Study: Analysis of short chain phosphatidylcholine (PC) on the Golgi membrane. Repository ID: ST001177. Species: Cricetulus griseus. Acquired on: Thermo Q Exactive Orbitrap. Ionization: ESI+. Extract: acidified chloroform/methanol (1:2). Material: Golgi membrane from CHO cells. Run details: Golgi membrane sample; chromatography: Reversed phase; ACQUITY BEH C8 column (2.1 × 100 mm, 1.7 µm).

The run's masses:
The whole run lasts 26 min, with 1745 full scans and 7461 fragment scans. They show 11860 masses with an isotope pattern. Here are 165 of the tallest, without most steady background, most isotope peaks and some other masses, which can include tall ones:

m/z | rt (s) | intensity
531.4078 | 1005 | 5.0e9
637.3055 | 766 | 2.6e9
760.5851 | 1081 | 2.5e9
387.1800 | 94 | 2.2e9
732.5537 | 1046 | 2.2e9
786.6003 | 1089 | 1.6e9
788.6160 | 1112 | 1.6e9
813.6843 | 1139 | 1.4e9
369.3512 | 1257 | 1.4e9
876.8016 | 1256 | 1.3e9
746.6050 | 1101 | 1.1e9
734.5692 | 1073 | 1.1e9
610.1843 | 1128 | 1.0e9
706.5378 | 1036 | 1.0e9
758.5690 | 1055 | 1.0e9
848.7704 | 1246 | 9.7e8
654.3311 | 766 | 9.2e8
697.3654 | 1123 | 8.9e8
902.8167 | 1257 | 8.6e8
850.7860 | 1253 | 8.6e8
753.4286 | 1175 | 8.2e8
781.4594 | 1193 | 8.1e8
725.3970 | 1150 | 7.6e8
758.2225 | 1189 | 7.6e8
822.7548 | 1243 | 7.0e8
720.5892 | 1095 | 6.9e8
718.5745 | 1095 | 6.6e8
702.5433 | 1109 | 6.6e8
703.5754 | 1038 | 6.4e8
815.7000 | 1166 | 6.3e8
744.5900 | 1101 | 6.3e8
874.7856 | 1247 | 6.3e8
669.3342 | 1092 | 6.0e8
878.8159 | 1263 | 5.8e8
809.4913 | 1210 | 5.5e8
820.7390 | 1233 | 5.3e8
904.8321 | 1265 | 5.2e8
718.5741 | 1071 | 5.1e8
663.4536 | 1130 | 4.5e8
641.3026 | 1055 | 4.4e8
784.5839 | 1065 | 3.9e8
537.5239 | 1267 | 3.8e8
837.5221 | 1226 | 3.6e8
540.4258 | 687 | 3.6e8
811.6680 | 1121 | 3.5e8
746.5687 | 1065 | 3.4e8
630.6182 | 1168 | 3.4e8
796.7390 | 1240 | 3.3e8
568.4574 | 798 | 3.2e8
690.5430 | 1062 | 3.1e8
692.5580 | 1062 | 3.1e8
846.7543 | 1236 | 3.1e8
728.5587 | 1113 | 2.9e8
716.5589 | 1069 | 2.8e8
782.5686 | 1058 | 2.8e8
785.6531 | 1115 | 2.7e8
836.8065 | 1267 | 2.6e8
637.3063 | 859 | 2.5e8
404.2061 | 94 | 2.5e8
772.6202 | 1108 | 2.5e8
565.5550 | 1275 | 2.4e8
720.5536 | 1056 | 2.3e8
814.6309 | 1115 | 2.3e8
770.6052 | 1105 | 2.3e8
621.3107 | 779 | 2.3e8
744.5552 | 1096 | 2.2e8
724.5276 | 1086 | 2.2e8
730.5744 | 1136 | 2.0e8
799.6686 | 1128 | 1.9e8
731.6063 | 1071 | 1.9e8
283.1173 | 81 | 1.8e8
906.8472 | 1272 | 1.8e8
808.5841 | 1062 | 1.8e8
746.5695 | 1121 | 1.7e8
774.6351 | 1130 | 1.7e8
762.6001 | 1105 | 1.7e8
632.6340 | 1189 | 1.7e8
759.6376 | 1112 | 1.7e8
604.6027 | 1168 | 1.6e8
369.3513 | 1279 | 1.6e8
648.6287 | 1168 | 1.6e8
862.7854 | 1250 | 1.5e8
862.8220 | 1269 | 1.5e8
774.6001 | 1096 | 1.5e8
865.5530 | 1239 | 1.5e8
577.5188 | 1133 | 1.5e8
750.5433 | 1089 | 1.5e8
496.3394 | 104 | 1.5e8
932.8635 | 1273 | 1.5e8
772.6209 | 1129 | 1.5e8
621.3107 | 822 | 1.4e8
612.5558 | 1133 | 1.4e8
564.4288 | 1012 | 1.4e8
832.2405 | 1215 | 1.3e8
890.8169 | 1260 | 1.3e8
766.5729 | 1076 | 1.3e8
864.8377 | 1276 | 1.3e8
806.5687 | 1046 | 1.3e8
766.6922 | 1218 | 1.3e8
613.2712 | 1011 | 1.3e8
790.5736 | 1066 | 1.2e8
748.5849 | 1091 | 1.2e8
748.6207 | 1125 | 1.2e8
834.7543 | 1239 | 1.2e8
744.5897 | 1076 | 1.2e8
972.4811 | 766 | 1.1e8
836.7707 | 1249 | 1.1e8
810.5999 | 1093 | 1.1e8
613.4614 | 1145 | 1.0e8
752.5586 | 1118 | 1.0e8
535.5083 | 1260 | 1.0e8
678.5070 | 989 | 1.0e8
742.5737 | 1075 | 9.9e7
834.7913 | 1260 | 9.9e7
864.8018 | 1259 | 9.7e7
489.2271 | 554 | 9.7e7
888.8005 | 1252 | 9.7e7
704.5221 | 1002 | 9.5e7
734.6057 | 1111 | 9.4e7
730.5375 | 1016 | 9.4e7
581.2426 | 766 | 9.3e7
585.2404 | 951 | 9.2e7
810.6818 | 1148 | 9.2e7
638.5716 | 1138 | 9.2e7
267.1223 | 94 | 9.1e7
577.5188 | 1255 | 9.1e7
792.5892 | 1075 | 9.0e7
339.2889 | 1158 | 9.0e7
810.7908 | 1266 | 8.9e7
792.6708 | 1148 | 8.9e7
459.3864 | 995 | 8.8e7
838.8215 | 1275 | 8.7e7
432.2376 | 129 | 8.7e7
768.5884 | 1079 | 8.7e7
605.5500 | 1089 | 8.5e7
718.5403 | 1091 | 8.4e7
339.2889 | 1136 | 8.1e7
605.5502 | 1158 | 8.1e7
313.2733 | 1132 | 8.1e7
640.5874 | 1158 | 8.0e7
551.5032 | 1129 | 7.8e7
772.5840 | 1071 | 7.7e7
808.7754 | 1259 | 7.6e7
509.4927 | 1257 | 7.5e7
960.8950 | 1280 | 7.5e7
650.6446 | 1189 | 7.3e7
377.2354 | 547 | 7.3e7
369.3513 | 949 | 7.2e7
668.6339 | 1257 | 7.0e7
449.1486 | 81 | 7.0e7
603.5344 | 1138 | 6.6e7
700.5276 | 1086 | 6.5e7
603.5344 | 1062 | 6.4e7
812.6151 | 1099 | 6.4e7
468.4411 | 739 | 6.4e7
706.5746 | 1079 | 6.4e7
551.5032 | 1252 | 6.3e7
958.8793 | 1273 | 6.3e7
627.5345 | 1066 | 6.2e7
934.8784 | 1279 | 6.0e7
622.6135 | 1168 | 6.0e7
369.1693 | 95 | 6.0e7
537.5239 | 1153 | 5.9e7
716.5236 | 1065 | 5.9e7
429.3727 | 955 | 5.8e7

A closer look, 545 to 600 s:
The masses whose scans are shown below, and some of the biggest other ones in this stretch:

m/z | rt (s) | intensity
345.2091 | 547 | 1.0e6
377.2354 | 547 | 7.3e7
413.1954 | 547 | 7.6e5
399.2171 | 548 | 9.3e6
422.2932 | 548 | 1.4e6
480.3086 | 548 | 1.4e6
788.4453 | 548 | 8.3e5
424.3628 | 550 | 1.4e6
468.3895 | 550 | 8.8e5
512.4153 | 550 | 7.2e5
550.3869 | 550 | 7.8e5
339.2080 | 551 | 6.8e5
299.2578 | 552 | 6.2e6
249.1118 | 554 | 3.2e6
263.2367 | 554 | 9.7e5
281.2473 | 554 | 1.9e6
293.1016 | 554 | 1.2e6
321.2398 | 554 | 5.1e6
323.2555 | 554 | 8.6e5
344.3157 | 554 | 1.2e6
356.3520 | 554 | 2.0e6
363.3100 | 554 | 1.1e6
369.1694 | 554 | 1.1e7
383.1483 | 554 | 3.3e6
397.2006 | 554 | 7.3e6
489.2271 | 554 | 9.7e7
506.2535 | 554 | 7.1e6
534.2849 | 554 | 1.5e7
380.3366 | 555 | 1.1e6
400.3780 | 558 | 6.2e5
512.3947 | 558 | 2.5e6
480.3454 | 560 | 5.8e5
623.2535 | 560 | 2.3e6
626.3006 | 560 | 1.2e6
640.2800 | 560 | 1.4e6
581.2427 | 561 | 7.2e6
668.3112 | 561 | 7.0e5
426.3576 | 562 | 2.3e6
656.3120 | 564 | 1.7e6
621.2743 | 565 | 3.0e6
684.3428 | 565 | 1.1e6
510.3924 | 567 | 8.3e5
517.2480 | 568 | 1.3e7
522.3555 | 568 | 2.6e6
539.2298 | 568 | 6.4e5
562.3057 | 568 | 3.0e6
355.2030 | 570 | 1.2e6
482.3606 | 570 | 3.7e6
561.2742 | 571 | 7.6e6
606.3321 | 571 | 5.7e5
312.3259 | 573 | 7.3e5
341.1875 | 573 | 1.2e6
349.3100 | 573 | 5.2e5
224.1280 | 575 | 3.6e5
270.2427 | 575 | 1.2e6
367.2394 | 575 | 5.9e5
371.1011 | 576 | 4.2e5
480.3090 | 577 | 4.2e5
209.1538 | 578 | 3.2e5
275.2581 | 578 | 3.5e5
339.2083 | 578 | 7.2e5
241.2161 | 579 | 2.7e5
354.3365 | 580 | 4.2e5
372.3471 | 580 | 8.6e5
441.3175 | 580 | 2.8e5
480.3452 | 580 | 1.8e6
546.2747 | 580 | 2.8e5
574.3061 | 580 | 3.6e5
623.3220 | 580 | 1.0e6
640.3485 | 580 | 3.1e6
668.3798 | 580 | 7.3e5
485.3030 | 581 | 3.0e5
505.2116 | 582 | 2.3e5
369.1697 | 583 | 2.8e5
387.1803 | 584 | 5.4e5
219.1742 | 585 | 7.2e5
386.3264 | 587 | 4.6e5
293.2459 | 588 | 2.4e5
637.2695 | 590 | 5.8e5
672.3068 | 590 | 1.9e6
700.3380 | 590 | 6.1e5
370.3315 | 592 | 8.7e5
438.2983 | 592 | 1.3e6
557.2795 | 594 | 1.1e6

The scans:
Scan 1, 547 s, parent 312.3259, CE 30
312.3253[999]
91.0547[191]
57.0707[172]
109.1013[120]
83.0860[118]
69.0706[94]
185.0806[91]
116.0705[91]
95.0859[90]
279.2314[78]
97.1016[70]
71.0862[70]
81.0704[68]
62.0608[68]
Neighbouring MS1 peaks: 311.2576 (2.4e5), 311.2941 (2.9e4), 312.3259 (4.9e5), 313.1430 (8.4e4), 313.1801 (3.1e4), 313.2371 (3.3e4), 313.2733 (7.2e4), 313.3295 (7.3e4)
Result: Composition C20H42NO+; not identified further.
Peak formulas, by exact mass: 312.3253 precursor; 109.1013 C8H13+; 97.1016 C7H13+; 95.0859 C7H11+; 83.0860 C6H11+; 81.0704 C6H9+; 71.0862 C5H11+; 69.0706 C5H9+; 57.0707 C4H9+

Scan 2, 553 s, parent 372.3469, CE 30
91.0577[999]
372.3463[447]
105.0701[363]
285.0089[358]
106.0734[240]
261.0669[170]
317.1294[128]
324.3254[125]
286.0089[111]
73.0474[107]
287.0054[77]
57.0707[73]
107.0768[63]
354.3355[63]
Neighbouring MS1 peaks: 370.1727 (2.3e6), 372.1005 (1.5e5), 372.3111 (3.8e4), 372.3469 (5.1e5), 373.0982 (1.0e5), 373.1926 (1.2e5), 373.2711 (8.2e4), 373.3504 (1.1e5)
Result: Ion formula probably C22H46NO3+. Some main peaks are unassigned, so the spectrum may be mixed.

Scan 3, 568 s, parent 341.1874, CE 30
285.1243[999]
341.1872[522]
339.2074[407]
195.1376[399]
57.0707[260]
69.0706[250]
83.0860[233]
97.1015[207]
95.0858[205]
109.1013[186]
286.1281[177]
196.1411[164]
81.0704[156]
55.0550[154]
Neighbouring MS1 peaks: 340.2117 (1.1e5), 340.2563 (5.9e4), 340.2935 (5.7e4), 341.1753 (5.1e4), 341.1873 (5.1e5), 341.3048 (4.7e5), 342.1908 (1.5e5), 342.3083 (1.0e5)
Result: Precursor loses C4H8 to 285.1243. Small ions: 109.1013 C8H13+, 97.1015 C7H13+, 95.0858 C7H11+, 83.0860 C6H11+, 81.0704 C6H9+, 69.0706 C5H9+. The spectrum may be mixed.

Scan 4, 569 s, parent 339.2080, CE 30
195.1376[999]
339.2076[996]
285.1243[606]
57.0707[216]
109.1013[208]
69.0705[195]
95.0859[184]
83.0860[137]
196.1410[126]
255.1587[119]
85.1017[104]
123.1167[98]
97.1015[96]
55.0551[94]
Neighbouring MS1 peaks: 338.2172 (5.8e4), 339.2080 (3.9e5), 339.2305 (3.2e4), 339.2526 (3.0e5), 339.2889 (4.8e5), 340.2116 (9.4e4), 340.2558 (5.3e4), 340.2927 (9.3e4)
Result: Small ions: 109.1013 C8H13+, 97.1015 C7H13+, 95.0859 C7H11+, 85.1017 C6H13+, 83.0860 C6H11+, 69.0705 C5H9+. The spectrum may be mixed.

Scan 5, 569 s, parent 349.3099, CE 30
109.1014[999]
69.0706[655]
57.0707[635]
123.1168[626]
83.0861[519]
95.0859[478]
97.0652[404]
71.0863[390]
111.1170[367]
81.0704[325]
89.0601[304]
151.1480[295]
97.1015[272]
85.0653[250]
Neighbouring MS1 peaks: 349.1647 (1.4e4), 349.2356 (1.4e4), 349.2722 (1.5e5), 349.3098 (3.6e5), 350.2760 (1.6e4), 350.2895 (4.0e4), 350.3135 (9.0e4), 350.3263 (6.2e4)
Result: Composition C23H41O2+; not identified further.
Peak formulas, by exact mass: 151.1480 C11H19+; 111.1170 C8H15+; 109.1014 C8H13+; 97.1015 C7H13+; 97.0652 C6H9O+; 95.0859 C7H11+; 85.0653 C5H9O+; 83.0861 C6H11+; 81.0704 C6H9+; 71.0863 C5H11+; 69.0706 C5H9+; 57.0707 C4H9+

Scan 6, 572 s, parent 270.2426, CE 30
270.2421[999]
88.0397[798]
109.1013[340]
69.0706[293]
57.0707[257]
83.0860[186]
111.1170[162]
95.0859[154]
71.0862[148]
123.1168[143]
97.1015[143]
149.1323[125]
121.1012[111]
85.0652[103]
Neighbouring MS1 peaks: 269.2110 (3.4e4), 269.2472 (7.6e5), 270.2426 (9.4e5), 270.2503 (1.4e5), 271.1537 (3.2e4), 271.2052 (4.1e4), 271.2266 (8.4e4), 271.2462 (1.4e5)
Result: Ion C16H32NO2+, likely [M+H]+ of C16H31NO2; structure open.
Peak formulas, by exact mass: 270.2421 precursor; 121.1012 C9H13+; 111.1170 C8H15+; 109.1013 C8H13+; 97.1015 C7H13+; 95.0859 C7H11+; 88.0397 C3H6NO2+; 85.0652 C5H9O+; 83.0860 C6H11+; 71.0862 C5H11+; 69.0706 C5H9+; 57.0707 C4H9+

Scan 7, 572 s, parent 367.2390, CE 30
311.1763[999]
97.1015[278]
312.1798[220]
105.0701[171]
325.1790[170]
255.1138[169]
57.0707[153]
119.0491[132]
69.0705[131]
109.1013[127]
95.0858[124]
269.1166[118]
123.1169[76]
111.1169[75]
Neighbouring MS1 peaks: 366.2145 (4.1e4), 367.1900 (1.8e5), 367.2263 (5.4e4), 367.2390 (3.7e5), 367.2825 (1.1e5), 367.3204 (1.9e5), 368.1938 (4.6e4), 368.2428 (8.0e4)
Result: Precursor loses C4H8 to 311.1763. Small ions: 111.1169 C8H15+, 109.1013 C8H13+, 105.0701 C8H9+, 97.1015 C7H13+, 95.0858 C7H11+, 69.0705 C5H9+. Tentative formulas, best first: C23H31N2O2+ 0.09. The spectrum may be mixed.

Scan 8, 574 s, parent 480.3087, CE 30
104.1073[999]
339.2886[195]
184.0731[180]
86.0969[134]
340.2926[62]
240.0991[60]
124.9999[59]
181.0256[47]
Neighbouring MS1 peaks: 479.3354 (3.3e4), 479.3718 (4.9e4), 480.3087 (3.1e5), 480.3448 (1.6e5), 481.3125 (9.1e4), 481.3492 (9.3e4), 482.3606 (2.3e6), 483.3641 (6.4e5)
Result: Composition C23H47NO7P+; not identified further. Class: Glycerophospholipids.
Peak formulas, by exact mass: 240.0991 C8H19NO5P+; 184.0731 C5H15NO4P+; 181.0256 C5H10O5P+; 124.9999 C2H6O4P+; 104.1073 C5H14NO+; 86.0969 C5H12N+

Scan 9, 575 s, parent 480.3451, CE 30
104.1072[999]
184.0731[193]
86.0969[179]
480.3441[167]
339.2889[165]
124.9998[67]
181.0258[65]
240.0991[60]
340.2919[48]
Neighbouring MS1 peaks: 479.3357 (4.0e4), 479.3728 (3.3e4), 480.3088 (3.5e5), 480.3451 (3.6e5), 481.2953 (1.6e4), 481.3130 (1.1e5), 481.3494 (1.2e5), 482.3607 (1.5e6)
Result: Ion C24H51NO6P+, likely [M+H]+ of C24H50NO6P; structure open. Class: Glycerophospholipids.
Peak formulas, by exact mass: 480.3441 precursor; 339.2889 C21H39O3+; 240.0991 C8H19NO5P+; 184.0731 C5H15NO4P+; 181.0258 C5H10O5P+; 124.9998 C2H6O4P+; 104.1072 C5H14NO+; 86.0969 C5H12N+

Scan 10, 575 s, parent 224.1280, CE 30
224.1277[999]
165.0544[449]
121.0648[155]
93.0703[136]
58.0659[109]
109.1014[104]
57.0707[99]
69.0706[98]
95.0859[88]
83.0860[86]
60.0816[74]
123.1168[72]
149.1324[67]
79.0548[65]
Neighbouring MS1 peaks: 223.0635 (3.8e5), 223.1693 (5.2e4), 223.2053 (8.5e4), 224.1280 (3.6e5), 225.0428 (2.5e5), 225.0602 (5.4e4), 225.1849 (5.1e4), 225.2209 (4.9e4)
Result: Ion formula probably C12H18NO3+.
Peak formulas, by exact mass: 224.1277 precursor; 165.0544 C9H9O3+; 149.1324 C11H17+; 121.0648 C8H9O+; 109.1014 C8H13+; 95.0859 C7H11+; 93.0703 C7H9+; 83.0860 C6H11+; 79.0548 C6H7+; 69.0706 C5H9+; 60.0816 C3H10N+; 58.0659 C3H8N+; 57.0707 C4H9+

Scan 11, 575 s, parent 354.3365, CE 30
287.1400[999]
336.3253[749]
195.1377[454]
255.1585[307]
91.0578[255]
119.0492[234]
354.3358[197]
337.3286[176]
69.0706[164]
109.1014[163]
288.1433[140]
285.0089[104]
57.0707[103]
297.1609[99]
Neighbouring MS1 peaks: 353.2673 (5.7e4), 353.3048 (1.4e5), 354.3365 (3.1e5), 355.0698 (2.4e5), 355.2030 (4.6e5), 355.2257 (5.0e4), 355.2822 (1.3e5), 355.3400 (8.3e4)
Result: Ion formula probably C22H44NO2+. Some main peaks are unassigned, so the spectrum may be mixed.

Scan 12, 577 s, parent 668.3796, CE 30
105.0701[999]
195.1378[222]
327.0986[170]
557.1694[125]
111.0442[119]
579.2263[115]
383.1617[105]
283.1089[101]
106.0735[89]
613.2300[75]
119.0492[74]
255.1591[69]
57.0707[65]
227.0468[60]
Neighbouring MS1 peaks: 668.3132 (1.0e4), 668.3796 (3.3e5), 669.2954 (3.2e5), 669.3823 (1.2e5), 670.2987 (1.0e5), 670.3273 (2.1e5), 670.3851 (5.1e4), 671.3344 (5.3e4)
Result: Small ions: 111.0442 C6H7O2+, 105.0701 C8H9+.

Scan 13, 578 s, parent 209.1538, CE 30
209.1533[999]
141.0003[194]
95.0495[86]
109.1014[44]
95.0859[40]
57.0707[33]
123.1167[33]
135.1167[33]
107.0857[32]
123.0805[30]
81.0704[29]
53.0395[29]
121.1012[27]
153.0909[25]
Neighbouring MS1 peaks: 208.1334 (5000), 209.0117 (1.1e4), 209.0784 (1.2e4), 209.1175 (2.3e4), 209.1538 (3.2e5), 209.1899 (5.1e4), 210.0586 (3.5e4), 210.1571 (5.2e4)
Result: Ion C13H21O2+, likely [M+H]+ of C13H20O2; structure open.
Peak formulas, by exact mass: 209.1533 precursor; 153.0909 C9H13O2+; 135.1167 C10H15+; 123.0805 C8H11O+; 121.1012 C9H13+; 109.1014 C8H13+; 107.0857 C8H11+; 95.0859 C7H11+; 95.0495 C6H7O+; 81.0704 C6H9+; 57.0707 C4H9+; 53.0395 C4H5+

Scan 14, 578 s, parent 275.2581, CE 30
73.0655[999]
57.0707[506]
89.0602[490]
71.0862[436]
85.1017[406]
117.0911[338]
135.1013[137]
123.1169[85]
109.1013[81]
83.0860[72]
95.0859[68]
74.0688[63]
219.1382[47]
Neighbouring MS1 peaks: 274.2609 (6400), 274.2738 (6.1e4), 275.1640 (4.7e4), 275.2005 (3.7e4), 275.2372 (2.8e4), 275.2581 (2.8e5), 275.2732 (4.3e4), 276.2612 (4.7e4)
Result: Ion C16H35O3+, likely [M+H]+ of C16H34O3; structure open. Class: Organooxygen compounds.
Structure candidates for C16H34O3 [M+H]+, most likely first: 1-[2-(2-ethoxyethoxy)ethoxy]decane, CCCCCCCCCCOCCOCCOCC (in silico) (0.13); none of these (0.87)
Peak formulas, by exact mass: 135.1013 C6H15O3+; 117.0911 C6H13O2+; 109.1013 C8H13+; 95.0859 C7H11+; 85.1017 C6H13+; 83.0860 C6H11+; 73.0655 C4H9O+; 71.0862 C5H11+; 57.0707 C4H9+

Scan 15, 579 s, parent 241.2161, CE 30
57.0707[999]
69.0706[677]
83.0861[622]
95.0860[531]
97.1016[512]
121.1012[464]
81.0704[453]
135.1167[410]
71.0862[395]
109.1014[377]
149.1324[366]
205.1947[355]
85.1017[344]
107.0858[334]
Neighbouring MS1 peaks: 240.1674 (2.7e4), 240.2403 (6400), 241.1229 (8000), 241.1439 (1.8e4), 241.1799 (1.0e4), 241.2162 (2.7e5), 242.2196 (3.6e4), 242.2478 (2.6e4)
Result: Composition C15H29O2+; not identified further.
Peak formulas, by exact mass: 205.1947 C15H25+; 121.1012 C9H13+; 109.1014 C8H13+; 107.0858 C8H11+; 97.1016 C7H13+; 95.0860 C7H11+; 85.1017 C6H13+; 83.0861 C6H11+; 81.0704 C6H9+; 71.0862 C5H11+; 69.0706 C5H9+; 57.0707 C4H9+

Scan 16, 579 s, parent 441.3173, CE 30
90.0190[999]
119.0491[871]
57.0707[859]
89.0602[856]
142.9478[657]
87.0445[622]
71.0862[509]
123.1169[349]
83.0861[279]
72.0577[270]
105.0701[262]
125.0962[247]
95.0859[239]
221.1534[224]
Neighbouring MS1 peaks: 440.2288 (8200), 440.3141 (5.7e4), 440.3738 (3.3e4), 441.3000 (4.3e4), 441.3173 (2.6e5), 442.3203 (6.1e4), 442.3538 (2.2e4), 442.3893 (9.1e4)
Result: Small ions: 125.0962 C8H13O+, 105.0701 C8H9+, 95.0859 C7H11+, 89.0602 C4H9O2+, 87.0445 C4H7O2+, 83.0861 C6H11+, 71.0862 C5H11+. Possible markers: 89.0602 (polyethylene glycol unit).

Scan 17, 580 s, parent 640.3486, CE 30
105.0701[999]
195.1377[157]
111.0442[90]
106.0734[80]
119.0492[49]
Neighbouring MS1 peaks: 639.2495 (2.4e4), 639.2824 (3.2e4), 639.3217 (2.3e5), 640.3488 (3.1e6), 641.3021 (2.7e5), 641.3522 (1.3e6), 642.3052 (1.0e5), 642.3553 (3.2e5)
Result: Small ions: 111.0442 C6H7O2+, 105.0701 C8H9+.

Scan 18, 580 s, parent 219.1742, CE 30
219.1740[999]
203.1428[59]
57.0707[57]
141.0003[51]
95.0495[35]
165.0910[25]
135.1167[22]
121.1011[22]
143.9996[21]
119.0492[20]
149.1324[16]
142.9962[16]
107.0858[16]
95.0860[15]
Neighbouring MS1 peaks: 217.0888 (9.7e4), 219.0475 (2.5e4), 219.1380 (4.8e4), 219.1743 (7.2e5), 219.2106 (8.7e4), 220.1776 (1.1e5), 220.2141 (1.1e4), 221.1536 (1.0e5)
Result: Composition C15H23O+; not identified further.
Structure candidates for C15H22O [M+H]+, most likely first: beta-Sinensal, C=CC(=C)CCC=C(C)CCC=C(C)C=O (0.47); alpha-Sinensal, C=CC(C)=CCC=C(C)CCC=C(C)C=O (0.19); 2,6,10-trimethyldodeca-3,6,9,11-tetraenal, C=CC(C)=CCC=C(C)CC=CC(C)C=O (0.05); none of these (0.29)
Peak formulas, by exact mass: 219.1740 precursor; 203.1428 C14H19O+; 149.1324 C11H17+; 135.1167 C10H15+; 121.1011 C9H13+; 119.0492 C8H7O+; 107.0858 C8H11+; 95.0860 C7H11+; 95.0495 C6H7O+; 57.0707 C4H9+

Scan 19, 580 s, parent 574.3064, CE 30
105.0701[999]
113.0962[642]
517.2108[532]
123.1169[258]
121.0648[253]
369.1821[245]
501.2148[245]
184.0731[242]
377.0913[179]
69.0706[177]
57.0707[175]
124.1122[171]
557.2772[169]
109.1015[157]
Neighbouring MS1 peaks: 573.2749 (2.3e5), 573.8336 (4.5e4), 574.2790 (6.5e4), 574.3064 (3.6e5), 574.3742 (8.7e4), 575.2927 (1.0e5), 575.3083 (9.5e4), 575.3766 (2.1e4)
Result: Small ions: 124.1122 C8H14N+, 121.0648 C8H9O+, 113.0962 C7H13O+, 109.1015 C8H13+, 105.0701 C8H9+.

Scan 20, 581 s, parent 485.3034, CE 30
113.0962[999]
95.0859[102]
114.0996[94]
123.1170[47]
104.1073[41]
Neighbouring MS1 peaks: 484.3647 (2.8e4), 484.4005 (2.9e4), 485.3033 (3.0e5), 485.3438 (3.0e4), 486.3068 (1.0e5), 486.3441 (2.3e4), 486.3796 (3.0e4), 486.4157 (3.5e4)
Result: Small ions: 113.0962 C7H13O+, 95.0859 C7H11+. Tentative formulas, best first: C25H45N2O5S+ 0.27; C33H41O3+ 0.09.

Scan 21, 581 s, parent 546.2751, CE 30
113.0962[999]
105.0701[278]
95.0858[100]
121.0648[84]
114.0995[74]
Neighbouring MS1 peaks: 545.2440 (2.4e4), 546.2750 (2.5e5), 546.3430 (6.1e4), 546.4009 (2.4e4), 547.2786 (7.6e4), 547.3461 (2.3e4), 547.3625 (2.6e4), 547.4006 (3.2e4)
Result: Tentative formulas, best first: C22H44NO14+ 0.83; C35H36N3O3+ 0.12. Top candidate: [M+NH4]+ of C22H40O14. If C22H44NO14+: assigned product ions: 121.0648 C8H9O+, 113.0962 C7H13O+, 105.0701 C8H9+, 95.0858 C7H11+.

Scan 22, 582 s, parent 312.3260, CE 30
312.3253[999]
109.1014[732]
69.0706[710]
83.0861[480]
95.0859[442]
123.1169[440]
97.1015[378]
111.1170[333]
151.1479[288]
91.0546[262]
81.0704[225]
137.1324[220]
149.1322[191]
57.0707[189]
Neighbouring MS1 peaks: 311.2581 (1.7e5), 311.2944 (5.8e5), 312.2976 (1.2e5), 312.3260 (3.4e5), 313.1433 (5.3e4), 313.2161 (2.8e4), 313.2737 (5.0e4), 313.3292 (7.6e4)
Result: Composition C20H42NO+; not identified further.
Peak formulas, by exact mass: 312.3253 precursor; 151.1479 C11H19+; 149.1322 C11H17+; 137.1324 C10H17+; 111.1170 C8H15+; 109.1014 C8H13+; 97.1015 C7H13+; 95.0859 C7H11+; 83.0861 C6H11+; 81.0704 C6H9+; 69.0706 C5H9+; 57.0707 C4H9+

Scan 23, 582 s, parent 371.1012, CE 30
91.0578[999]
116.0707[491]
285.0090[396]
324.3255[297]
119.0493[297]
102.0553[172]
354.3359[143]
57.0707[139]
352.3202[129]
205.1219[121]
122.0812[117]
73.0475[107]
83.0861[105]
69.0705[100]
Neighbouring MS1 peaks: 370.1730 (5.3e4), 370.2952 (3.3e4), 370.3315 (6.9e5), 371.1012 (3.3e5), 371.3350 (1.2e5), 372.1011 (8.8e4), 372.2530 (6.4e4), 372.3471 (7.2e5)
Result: Small ions: 122.0812 C4H12NO3+, 116.0707 C5H10NO2+, 102.0553 C4H8NO2+, 83.0861 C6H11+, 69.0705 C5H9+. The spectrum may be mixed.

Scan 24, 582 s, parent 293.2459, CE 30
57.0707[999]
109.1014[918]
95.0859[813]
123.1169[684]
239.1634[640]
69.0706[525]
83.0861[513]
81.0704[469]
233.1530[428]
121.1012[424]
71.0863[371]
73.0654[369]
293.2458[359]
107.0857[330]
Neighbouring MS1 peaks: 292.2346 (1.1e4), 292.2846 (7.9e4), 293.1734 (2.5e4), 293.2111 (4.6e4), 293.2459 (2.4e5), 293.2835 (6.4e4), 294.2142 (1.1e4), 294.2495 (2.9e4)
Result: Small ions: 121.1012 C9H13+, 109.1014 C8H13+, 107.0857 C8H11+, 83.0861 C6H11+, 81.0704 C6H9+, 73.0654 C4H9O+, 71.0863 C5H11+, 69.0706 C5H9+.

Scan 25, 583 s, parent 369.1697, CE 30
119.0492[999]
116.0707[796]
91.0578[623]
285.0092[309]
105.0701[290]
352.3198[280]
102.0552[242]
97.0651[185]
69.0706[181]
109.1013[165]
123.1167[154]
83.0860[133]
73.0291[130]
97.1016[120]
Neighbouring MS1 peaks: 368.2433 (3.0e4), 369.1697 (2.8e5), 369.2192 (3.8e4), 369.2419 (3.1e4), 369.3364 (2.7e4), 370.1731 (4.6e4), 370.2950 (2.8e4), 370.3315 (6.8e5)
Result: Small ions: 116.0707 C5H10NO2+, 109.1013 C8H13+, 105.0701 C8H9+, 102.0552 C4H8NO2+, 97.1016 C7H13+, 97.0651 C6H9O+, 83.0860 C6H11+, 73.0291 C3H5O2+, 69.0706 C5H9+.

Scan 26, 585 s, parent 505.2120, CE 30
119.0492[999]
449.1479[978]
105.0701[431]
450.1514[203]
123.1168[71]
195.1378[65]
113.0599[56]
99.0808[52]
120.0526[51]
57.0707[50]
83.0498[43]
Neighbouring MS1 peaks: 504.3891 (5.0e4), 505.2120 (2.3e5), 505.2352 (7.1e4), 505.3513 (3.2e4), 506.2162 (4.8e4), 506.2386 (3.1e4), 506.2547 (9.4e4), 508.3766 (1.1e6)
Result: Small ions: 113.0599 C6H9O2+, 105.0701 C8H9+, 99.0808 C6H11O+.

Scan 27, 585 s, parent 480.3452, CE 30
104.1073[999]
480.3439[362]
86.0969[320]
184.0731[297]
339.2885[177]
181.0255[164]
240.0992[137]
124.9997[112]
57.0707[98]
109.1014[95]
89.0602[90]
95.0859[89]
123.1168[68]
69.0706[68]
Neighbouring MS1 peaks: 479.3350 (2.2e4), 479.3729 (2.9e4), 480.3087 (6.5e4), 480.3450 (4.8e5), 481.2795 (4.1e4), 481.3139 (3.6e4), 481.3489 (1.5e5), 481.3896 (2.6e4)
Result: Ion C24H51NO6P+, likely [M+H]+ of C24H50NO6P; structure open.
Peak formulas, by exact mass: 480.3439 precursor; 240.0992 C8H19NO5P+; 184.0731 C5H15NO4P+; 181.0255 C5H10O5P+; 124.9997 C2H6O4P+; 109.1014 C8H13+; 104.1073 C5H14NO+; 95.0859 C7H11+; 86.0969 C5H12N+; 69.0706 C5H9+; 57.0707 C4H9+

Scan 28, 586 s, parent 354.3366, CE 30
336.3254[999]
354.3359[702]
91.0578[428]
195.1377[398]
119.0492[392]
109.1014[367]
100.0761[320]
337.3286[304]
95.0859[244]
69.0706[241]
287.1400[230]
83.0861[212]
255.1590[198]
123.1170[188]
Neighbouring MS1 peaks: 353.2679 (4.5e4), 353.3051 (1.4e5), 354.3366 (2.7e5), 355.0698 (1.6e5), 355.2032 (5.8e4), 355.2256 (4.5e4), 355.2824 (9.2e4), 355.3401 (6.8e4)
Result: Ion formula probably C22H44NO2+.

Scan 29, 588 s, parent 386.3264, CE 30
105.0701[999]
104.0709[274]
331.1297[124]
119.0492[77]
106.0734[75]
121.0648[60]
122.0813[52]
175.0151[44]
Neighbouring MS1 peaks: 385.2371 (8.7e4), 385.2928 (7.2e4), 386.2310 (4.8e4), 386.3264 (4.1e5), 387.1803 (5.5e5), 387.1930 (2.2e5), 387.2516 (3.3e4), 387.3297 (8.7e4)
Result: Precursor ion composition C22H44NO4+; no structure assigned.
Peak formulas, by exact mass: 122.0813 C4H12NO3+; 121.0648 C8H9O+; 119.0492 C8H7O+; 105.0701 C8H9+; 104.0709 C4H10NO2+

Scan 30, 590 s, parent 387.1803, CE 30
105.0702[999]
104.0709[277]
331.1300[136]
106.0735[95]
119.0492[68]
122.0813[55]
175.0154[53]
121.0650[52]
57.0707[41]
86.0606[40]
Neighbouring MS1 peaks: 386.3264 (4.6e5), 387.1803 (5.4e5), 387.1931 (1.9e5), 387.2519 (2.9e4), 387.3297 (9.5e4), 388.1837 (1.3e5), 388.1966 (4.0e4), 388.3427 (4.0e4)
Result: Ion formula probably C22H27O6+.
Structure candidates for C22H26O6 [M+H]+, most likely first: Cc1ccc(C2OC3COC(c4ccc(C)cc4)OC3C(C(O)CO)O2)cc1 (0.49); none of these (0.51)
Peak formulas, by exact mass: 121.0650 C8H9O+; 119.0492 C8H7O+; 105.0702 C8H9+; 57.0707 C4H9+

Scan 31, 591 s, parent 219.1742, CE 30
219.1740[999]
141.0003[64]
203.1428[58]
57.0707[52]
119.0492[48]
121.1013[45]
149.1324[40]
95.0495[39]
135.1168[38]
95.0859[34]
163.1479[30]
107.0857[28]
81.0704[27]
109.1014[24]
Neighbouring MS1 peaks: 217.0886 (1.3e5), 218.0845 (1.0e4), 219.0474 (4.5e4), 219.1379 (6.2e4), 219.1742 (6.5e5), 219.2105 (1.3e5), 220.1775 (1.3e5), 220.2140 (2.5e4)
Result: Composition C15H23O+; not identified further.
Peak formulas, by exact mass: 219.1740 precursor; 203.1428 C14H19O+; 163.1479 C12H19+; 149.1324 C11H17+; 135.1168 C10H15+; 121.1013 C9H13+; 119.0492 C8H7O+; 109.1014 C8H13+; 107.0857 C8H11+; 95.0859 C7H11+; 95.0495 C6H7O+; 81.0704 C6H9+; 57.0707 C4H9+

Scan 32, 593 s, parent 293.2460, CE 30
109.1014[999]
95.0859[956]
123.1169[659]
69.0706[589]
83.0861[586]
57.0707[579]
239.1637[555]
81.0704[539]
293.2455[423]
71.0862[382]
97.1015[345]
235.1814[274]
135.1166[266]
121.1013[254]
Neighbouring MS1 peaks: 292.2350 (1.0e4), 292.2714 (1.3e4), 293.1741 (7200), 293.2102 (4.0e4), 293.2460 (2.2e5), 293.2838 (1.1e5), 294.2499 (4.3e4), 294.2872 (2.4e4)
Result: Formula only (level 4): ion C19H33O2+; adduct uncertain.
Peak formulas, by exact mass: 293.2455 precursor; 135.1166 C10H15+; 121.1013 C9H13+; 109.1014 C8H13+; 97.1015 C7H13+; 95.0859 C7H11+; 83.0861 C6H11+; 81.0704 C6H9+; 71.0862 C5H11+; 69.0706 C5H9+; 57.0707 C4H9+

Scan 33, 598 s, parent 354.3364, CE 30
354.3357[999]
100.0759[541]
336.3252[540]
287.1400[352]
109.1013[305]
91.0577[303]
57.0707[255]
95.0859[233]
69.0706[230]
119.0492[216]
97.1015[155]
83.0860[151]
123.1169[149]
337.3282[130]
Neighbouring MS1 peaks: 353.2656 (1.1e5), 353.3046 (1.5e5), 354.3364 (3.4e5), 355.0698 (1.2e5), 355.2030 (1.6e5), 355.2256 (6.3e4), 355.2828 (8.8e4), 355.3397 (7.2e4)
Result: Ion formula probably C22H44NO2+.
Peak formulas, by exact mass: 354.3357 precursor; 109.1013 C8H13+; 100.0759 C5H10NO+; 97.1015 C7H13+; 95.0859 C7H11+; 83.0860 C6H11+; 69.0706 C5H9+; 57.0707 C4H9+

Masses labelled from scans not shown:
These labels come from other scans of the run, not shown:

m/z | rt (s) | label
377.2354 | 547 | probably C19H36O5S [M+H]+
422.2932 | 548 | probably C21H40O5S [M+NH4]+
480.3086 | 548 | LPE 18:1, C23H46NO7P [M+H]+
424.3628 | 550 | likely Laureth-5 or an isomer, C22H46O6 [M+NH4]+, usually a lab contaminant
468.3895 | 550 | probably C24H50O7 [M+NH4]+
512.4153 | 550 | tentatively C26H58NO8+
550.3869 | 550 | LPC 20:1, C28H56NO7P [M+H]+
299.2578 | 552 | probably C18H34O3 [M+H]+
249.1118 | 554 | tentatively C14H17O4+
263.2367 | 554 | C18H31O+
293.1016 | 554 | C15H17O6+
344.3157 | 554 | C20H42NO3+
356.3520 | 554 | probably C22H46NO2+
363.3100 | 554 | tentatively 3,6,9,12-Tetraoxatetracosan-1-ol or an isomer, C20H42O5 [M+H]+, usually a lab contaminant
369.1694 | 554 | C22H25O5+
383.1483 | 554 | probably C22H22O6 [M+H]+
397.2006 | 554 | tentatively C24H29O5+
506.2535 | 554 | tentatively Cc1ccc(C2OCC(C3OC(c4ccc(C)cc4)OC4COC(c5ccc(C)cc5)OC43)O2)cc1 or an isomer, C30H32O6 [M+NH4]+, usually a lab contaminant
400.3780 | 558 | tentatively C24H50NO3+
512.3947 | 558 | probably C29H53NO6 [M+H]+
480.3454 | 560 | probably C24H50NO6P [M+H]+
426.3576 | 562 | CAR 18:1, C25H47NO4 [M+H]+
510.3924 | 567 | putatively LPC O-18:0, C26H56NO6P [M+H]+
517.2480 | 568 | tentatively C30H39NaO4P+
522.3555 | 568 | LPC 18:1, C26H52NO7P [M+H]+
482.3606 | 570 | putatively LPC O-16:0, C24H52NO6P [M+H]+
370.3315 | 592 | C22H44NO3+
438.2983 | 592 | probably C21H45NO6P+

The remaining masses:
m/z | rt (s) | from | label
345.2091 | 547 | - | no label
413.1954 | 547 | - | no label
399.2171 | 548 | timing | probably [M+Na]+ of the molecule that gives 377.2354 (C19H36O5S)
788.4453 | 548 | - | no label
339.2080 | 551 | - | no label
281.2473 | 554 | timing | probably [M+H-H2O]+ of the molecule that gives 299.2578 (C18H34O3)
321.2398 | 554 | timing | probably [M+Na]+ of the molecule that gives 299.2578 (C18H34O3)
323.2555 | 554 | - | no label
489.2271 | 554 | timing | probably [M+H]+ of the molecule that gives 506.2535 (C30H32O6), usually a lab contaminant
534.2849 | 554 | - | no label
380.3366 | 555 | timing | probably [M+NH4]+ of the molecule that gives 363.3100 (tentatively 3,6,9,12-Tetraoxatetracosan-1-ol or an isomer), usually a lab contaminant
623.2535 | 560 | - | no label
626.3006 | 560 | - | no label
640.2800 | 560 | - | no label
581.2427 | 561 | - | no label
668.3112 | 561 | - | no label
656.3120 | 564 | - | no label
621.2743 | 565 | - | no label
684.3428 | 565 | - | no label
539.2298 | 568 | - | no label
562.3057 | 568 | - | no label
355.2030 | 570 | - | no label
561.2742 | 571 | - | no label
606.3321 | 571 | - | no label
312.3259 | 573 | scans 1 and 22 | C20H42NO+
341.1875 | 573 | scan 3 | no label
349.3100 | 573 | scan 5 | C23H41O2+
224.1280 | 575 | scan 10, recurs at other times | tentatively C12H18NO3+ (perhaps background, or a peak's tail)
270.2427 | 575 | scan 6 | probably C16H31NO2 [M+H]+
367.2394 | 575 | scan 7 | no label
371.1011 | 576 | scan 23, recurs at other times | no label (perhaps background, or a peak's tail)
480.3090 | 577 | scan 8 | C23H47NO7P+
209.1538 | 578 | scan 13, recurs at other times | probably C13H20O2 [M+H]+ (perhaps background, or a peak's tail)
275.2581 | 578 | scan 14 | probably C16H34O3 [M+H]+
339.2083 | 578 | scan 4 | no label
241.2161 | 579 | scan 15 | C15H29O2+
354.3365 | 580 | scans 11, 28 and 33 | tentatively C22H44NO2+ (the spectrum may be mixed)
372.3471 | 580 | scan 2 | tentatively C22H46NO3+ (the spectrum may be mixed)
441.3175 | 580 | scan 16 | no label
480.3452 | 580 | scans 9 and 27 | probably C24H50NO6P [M+H]+
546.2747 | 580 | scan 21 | no label
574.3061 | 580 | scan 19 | no label
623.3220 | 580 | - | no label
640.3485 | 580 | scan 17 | no label
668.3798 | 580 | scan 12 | no label
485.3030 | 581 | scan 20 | no label
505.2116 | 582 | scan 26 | no label
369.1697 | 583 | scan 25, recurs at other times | no label (perhaps background, or a peak's tail)
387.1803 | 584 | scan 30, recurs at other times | tentatively C22H27O6+ (perhaps background, or a peak's tail)
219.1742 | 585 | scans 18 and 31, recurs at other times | C15H23O+ (perhaps background, or a peak's tail)
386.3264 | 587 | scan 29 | C22H44NO4+
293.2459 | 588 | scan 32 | C19H33O2+
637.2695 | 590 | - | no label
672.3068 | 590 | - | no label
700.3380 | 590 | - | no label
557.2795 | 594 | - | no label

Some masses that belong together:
- At 547 s, 2 masses probably come from one molecule, C19H36O5S: 377.2354 [M+H]+ and 399.2171 [M+Na]+.
- At 552 s, 3 masses probably come from one molecule, C18H34O3: 299.2578 [M+H]+, 321.2398 [M+Na]+ and 281.2473 [M+H-H2O]+.
- At 554 s, 2 masses probably come from one molecule, tentatively Cc1ccc(C2OCC(C3OC(c4ccc(C)cc4)OC4COC(c5ccc(C)cc5)OC43)O2)cc1 or an isomer (C30H32O6), usually a lab contaminant: 506.2535 [M+NH4]+ and 489.2271 [M+H]+.
- At 554 s, 2 masses probably come from one molecule, tentatively 3,6,9,12-Tetraoxatetracosan-1-ol or an isomer (C20H42O5), usually a lab contaminant: 363.3100 [M+H]+ and 380.3366 [M+NH4]+.